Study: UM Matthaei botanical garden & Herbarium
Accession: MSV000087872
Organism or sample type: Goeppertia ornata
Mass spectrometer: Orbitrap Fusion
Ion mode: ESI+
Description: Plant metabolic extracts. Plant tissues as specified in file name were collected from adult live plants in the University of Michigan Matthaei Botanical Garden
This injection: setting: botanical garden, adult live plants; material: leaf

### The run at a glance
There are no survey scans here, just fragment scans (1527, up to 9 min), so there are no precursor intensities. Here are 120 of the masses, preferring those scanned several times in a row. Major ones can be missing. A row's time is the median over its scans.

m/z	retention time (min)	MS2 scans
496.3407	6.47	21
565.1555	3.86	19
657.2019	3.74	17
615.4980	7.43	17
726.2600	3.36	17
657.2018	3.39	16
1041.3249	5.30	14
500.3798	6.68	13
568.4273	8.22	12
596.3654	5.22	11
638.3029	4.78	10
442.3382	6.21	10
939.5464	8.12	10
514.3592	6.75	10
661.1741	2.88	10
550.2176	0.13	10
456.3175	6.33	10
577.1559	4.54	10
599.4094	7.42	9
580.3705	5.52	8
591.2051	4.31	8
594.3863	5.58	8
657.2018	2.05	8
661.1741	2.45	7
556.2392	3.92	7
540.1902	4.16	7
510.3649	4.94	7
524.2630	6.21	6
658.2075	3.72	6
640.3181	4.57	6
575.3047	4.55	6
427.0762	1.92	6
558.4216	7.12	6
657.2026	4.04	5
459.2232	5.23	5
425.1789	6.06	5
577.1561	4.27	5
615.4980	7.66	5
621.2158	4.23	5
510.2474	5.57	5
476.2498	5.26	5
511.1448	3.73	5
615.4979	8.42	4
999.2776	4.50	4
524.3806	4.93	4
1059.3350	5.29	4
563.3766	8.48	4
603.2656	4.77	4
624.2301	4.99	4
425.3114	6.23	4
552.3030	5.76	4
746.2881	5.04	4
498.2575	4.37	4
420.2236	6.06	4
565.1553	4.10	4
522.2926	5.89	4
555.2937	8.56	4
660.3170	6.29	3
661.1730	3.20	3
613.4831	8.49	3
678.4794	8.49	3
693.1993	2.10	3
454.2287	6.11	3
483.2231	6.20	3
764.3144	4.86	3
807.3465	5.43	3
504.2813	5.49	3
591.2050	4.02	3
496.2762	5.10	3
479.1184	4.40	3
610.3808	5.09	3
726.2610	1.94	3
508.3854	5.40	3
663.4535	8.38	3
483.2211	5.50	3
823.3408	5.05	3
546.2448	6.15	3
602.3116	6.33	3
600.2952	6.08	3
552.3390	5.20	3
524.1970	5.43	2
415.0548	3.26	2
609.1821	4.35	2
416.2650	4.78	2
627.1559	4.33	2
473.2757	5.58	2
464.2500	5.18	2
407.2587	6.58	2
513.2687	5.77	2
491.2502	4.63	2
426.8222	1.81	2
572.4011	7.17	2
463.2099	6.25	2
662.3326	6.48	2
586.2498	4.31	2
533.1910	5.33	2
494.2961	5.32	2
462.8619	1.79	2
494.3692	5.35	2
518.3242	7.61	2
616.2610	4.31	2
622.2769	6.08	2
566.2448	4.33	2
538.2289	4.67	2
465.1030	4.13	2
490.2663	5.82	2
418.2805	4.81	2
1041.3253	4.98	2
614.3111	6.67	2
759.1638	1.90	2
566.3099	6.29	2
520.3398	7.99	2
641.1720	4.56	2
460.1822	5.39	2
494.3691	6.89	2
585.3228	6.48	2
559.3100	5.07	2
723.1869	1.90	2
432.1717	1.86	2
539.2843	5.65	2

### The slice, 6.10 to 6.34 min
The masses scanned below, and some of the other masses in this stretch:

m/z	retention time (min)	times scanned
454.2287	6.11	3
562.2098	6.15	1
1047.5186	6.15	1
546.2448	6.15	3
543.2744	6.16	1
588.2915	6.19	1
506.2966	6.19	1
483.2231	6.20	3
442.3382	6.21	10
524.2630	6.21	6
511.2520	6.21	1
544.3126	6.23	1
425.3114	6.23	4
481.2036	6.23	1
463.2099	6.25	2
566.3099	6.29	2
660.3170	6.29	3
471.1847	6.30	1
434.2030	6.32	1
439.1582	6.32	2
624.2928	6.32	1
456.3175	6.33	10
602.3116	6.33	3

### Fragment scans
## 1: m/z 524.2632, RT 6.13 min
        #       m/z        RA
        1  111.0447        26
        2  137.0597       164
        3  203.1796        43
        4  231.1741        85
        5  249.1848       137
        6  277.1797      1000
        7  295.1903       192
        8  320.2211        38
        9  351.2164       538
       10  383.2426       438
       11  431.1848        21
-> Tentative formulas, best first: C30H38NO7+ 0.20.

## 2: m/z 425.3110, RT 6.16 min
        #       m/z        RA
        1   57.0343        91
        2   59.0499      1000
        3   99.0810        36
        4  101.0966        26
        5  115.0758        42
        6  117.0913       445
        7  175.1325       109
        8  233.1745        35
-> C21H44O8, seen as [M+H]+. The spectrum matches PPG (7), CC(O)COC(C)COC(C)COC(C)COC(C)COC(C)COC(C)CO (MSI level 2).
Annotated peaks: m/z 233.1745 C12H25O4+ (C9H20O4 lost); m/z 175.1325 C9H19O3+; m/z 117.0913 C6H13O2+; m/z 115.0758 C6H11O2+; m/z 99.0810 C6H11O+; m/z 59.0499 C3H7O+; m/z 57.0343 C3H5O+

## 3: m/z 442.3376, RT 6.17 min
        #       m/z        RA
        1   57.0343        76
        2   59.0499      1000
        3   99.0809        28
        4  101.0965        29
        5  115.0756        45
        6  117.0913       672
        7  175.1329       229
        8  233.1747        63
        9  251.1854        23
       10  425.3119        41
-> Appears at about the same time as scan 2, and together they fit one molecule, C21H44O8, as [M+H]+ there and [M+NH4]+ here. [M+NH4]+ of C21H44O8, probably PPG (7), CC(O)COC(C)COC(C)COC(C)COC(C)COC(C)COC(C)CO. (p = 0.86).
Annotated peaks: m/z 425.3119 C21H45O8+ (NH3 lost); m/z 233.1747 C12H25O4+; m/z 175.1329 C9H19O3+; m/z 117.0913 C6H13O2+; m/z 115.0756 C6H11O2+; m/z 59.0499 C3H7O+; m/z 57.0343 C3H5O+
Chance of each structure for C21H44O8 [M+NH4]+: 0.86 PPG (7), CC(O)COC(C)COC(C)COC(C)COC(C)COC(C)COC(C)CO; 0.03 CC(O)COCC(C)OCC(C)OCC(C)OCC(C)OCC(C)OCC(C)O; 0.11 other

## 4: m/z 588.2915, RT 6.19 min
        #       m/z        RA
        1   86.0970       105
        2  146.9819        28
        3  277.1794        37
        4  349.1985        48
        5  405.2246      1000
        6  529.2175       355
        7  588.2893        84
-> Neutral losses: C3H9N to 529.2175. Fragments with one fitting formula: 86.0970 C5H12N+. Tentative formulas, best first: C30H42N3O9+ 0.37.

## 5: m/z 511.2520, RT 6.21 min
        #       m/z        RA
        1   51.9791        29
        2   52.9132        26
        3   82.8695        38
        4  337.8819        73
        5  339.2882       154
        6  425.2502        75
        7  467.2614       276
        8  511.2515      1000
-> Best ion formula, uncertain: C24H40NaO10+. (p = 0.71).
Annotated peaks: m/z 511.2515 C24H40NaO10+ precursor; m/z 467.2614 C23H40NaO8+ (CO2 lost); m/z 425.2502 C21H38NaO7+ (C3H2O3 lost)

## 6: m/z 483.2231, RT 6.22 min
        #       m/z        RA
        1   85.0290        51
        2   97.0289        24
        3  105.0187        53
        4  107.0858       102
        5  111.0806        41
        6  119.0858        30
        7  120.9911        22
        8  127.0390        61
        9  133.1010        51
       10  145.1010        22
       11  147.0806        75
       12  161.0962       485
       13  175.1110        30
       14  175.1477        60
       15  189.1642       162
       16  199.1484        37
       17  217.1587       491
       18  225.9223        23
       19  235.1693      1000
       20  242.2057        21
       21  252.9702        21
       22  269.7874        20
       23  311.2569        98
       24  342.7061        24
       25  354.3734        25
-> Likely formula C24H34O10 ([M+H]+, ion C24H35O10+). (p = 0.91). Likely class: Prenol lipids.
Annotated peaks: m/z 235.1693 C15H23O2+; m/z 217.1587 C15H21O+; m/z 189.1642 C14H21+; m/z 175.1477 C13H19+; m/z 161.0962 C11H13O+; m/z 147.0806 C10H11O+; m/z 133.1010 C10H13+; m/z 127.0390 C6H7O3+; m/z 111.0806 C7H11O+; m/z 107.0858 C8H11+; m/z 105.0187 C3H5O4+; m/z 85.0290 C4H5O2+

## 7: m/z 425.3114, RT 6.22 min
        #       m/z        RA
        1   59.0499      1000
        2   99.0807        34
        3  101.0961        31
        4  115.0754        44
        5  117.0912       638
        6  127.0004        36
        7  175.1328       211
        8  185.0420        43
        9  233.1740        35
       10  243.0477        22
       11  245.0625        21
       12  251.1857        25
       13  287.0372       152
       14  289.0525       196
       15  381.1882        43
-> [M+H]+ of C21H44O8, probably PPG (7), CC(O)COC(C)COC(C)COC(C)COC(C)COC(C)COC(C)CO. (p = 0.88). Likely class: Organooxygen compounds.
Annotated peaks: m/z 175.1328 C9H19O3+; m/z 117.0912 C6H13O2+; m/z 115.0754 C6H11O2+; m/z 59.0499 C3H7O+
Chance of each structure for C21H44O8 [M+H]+: 0.88 PPG (7), CC(O)COC(C)COC(C)COC(C)COC(C)COC(C)COC(C)CO; 0.12 other

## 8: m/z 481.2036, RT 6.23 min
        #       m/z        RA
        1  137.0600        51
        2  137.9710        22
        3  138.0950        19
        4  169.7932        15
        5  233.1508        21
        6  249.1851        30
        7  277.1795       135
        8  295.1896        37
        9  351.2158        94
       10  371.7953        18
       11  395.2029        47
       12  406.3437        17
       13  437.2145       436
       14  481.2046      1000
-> Best ion formula, uncertain: C22H34NaO10+. This ion alone may not settle the call. (p = 0.53).
Annotated peaks: m/z 481.2046 C22H34NaO10+ precursor; m/z 437.2145 C21H34NaO8+ (CO2 lost); m/z 351.2158 C18H32NaO5+ (C4H2O5 lost); m/z 277.1795 C17H25O3+; m/z 249.1851 C16H25O2+; m/z 233.1508 C13H22NaO2+; m/z 137.0600 C8H9O2+

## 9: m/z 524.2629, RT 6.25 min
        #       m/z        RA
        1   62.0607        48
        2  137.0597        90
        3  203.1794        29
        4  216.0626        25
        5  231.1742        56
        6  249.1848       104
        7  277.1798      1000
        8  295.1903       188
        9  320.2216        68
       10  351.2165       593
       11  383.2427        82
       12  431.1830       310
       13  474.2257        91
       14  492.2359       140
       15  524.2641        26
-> Likely formula C23H42NO10P ([M+H]+, ion C23H43NO10P+). This ion alone may not settle the call. (p = 0.91).
Annotated peaks: m/z 524.2641 C23H43NO10P+ precursor; m/z 492.2359 C22H39NO9P+ (CH4O lost); m/z 474.2257 C22H37NO8P+; m/z 431.1830 C20H32O8P+; m/z 383.2427 C21H35O6+ (C2H8NO4P lost); m/z 351.2165 C20H31O5+; m/z 320.2216 C19H30NO3+; m/z 295.1903 C17H27O4+; m/z 277.1798 C17H25O3+; m/z 249.1848 C16H25O2+; m/z 231.1742 C16H23O+; m/z 137.0597 C8H9O2+; m/z 62.0607 C2H8NO+

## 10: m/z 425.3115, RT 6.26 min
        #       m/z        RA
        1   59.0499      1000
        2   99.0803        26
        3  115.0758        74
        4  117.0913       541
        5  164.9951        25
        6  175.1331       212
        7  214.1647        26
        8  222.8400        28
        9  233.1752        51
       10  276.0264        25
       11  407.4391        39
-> Neutral formula C21H44O8 ([M+H]+); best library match PPG (7), SMILES CC(O)COC(C)COC(C)COC(C)COC(C)COC(C)COC(C)CO. A positional isomer or stereoisomer could give the same spectrum.
Annotated peaks: m/z 233.1752 C12H25O4+ (C9H20O4 lost); m/z 175.1331 C9H19O3+; m/z 117.0913 C6H13O2+; m/z 115.0758 C6H11O2+; m/z 99.0803 C6H11O+; m/z 59.0499 C3H7O+

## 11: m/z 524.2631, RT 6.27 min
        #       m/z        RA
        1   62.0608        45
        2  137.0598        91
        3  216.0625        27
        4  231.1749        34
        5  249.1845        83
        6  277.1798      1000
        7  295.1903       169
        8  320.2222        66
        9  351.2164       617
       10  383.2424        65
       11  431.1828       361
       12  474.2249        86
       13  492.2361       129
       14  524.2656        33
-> Likely formula C23H42NO10P ([M+H]+, ion C23H43NO10P+). This ion alone may not settle the call. (p = 0.91).
Annotated peaks: m/z 524.2656 C23H43NO10P+ precursor; m/z 492.2361 C22H39NO9P+ (CH4O lost); m/z 474.2249 C22H37NO8P+; m/z 431.1828 C20H32O8P+; m/z 383.2424 C21H35O6+ (C2H8NO4P lost); m/z 351.2164 C20H31O5+; m/z 320.2222 C19H30NO3+; m/z 295.1903 C17H27O4+; m/z 277.1798 C17H25O3+; m/z 249.1845 C16H25O2+; m/z 137.0598 C8H9O2+; m/z 62.0608 C2H8NO+

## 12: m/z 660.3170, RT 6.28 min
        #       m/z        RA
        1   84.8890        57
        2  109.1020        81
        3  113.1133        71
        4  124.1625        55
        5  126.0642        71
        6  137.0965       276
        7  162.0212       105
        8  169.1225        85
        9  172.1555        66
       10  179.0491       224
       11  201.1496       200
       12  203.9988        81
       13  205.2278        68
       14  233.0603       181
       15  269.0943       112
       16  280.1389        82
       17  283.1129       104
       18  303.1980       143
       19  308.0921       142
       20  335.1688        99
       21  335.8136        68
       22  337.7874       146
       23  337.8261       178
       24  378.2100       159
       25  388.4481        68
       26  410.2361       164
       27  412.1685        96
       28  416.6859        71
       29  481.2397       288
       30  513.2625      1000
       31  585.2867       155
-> Neutral losses: C2H5NO2 to 585.2867. Fragments with one fitting formula: 172.1555 C7H18N5+, 169.1225 C10H17O2+, 137.0965 C9H13O+.

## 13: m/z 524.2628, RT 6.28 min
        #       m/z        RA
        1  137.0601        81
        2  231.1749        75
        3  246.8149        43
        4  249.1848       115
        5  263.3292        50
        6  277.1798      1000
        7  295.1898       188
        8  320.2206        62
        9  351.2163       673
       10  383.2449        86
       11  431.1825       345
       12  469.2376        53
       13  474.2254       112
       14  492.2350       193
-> Likely formula C23H42NO10P ([M+H]+, ion C23H43NO10P+). This ion alone may not settle the call. (p = 0.91).
Annotated peaks: m/z 492.2350 C22H39NO9P+ (CH4O lost); m/z 474.2254 C22H37NO8P+; m/z 431.1825 C20H32O8P+; m/z 383.2449 C21H35O6+ (C2H8NO4P lost); m/z 351.2163 C20H31O5+; m/z 295.1898 C17H27O4+; m/z 277.1798 C17H25O3+; m/z 249.1848 C16H25O2+; m/z 231.1749 C16H23O+; m/z 137.0601 C8H9O2+

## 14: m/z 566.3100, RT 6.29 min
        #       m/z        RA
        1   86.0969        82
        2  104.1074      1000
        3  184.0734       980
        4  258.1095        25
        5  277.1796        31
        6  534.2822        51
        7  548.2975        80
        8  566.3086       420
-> Best ion formula, uncertain: C26H49NO10P+. (p = 0.63).
Annotated peaks: m/z 566.3086 C26H49NO10P+ precursor; m/z 548.2975 C26H47NO9P+ (H2O lost); m/z 534.2822 C25H45NO9P+ (CH4O lost); m/z 184.0734 C5H15NO4P+; m/z 104.1074 C5H14NO+; m/z 86.0969 C5H12N+

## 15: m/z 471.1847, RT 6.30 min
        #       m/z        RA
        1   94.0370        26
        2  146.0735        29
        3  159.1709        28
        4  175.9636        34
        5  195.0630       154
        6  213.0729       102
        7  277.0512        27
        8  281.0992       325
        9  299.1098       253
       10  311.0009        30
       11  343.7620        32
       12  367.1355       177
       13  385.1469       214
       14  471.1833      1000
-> [M+Na]+ of C20H32O11, probably CC(O)CC(=O)OC(C)CC(=O)OC(C)CC(=O)OC(C)CC(=O)OC(C)CC(=O)O. (p = 0.77).
Annotated peaks: m/z 471.1833 C20H32NaO11+ precursor; m/z 385.1469 C16H26NaO9+ (C4H6O2 lost); m/z 299.1098 C12H20NaO7+ (C8H12O4 lost); m/z 281.0992 C12H18NaO6+ (C8H14O5 lost); m/z 213.0729 C8H14NaO5+; m/z 195.0630 C8H12NaO4+
Chance of each structure for C20H32O11 [M+Na]+: 0.77 CC(O)CC(=O)OC(C)CC(=O)OC(C)CC(=O)OC(C)CC(=O)OC(C)CC(=O)O; 0.23 other

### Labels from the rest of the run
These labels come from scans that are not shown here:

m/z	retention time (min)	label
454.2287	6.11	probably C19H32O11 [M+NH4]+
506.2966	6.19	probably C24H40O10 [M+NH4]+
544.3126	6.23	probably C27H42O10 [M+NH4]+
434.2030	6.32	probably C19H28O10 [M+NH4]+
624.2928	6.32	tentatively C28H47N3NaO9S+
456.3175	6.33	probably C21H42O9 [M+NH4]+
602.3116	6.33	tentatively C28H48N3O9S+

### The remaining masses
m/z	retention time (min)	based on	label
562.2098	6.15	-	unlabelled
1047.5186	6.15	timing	probably [2M+H]+ of the molecule that gives 524.2630 (C23H42NO10P)
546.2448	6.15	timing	probably [M+Na]+ of the molecule that gives 524.2630 (C23H42NO10P)
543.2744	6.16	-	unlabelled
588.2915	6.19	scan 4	unlabelled
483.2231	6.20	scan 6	probably C24H34O10 [M+H]+
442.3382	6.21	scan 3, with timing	probably [M+NH4]+ of the molecule that gives 425.3114 (putatively PPG (7)), usually a lab contaminant
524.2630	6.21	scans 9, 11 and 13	probably C23H42NO10P [M+H]+
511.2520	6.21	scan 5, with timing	probably [M+Na]+ of the molecule that gives 506.2966 (C24H40O10)
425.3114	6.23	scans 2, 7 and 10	putatively PPG (7), C21H44O8 [M+H]+, usually a lab contaminant
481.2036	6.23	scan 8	tentatively C22H34NaO10+
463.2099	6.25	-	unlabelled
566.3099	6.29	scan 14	tentatively C26H49NO10P+
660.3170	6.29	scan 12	unlabelled
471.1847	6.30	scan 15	likely CC(O)CC(=O)OC(C)CC(=O)OC(C)CC(=O)OC(C)CC(=O)OC(C)CC(=O)O, C20H32O11 [M+Na]+
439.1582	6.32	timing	probably [M+Na]+ of the molecule that gives 434.2030 (C19H28O10)

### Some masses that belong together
- At 6.19 min, 2 masses probably come from one molecule, C24H40O10: 506.2966 [M+NH4]+ and 511.2520 [M+Na]+.
- At 6.21 min, 3 masses probably come from one molecule, C23H42NO10P: 524.2630 [M+H]+, 546.2448 [M+Na]+ and 1047.5186 [2M+H]+.
- At 6.23 min, 2 masses probably come from one molecule, putatively PPG (7) (C21H44O8), usually a lab contaminant: 425.3114 [M+H]+ and 442.3382 [M+NH4]+.
- At 6.32 min, 2 masses probably come from one molecule, C19H28O10: 434.2030 [M+NH4]+ and 439.1582 [M+Na]+.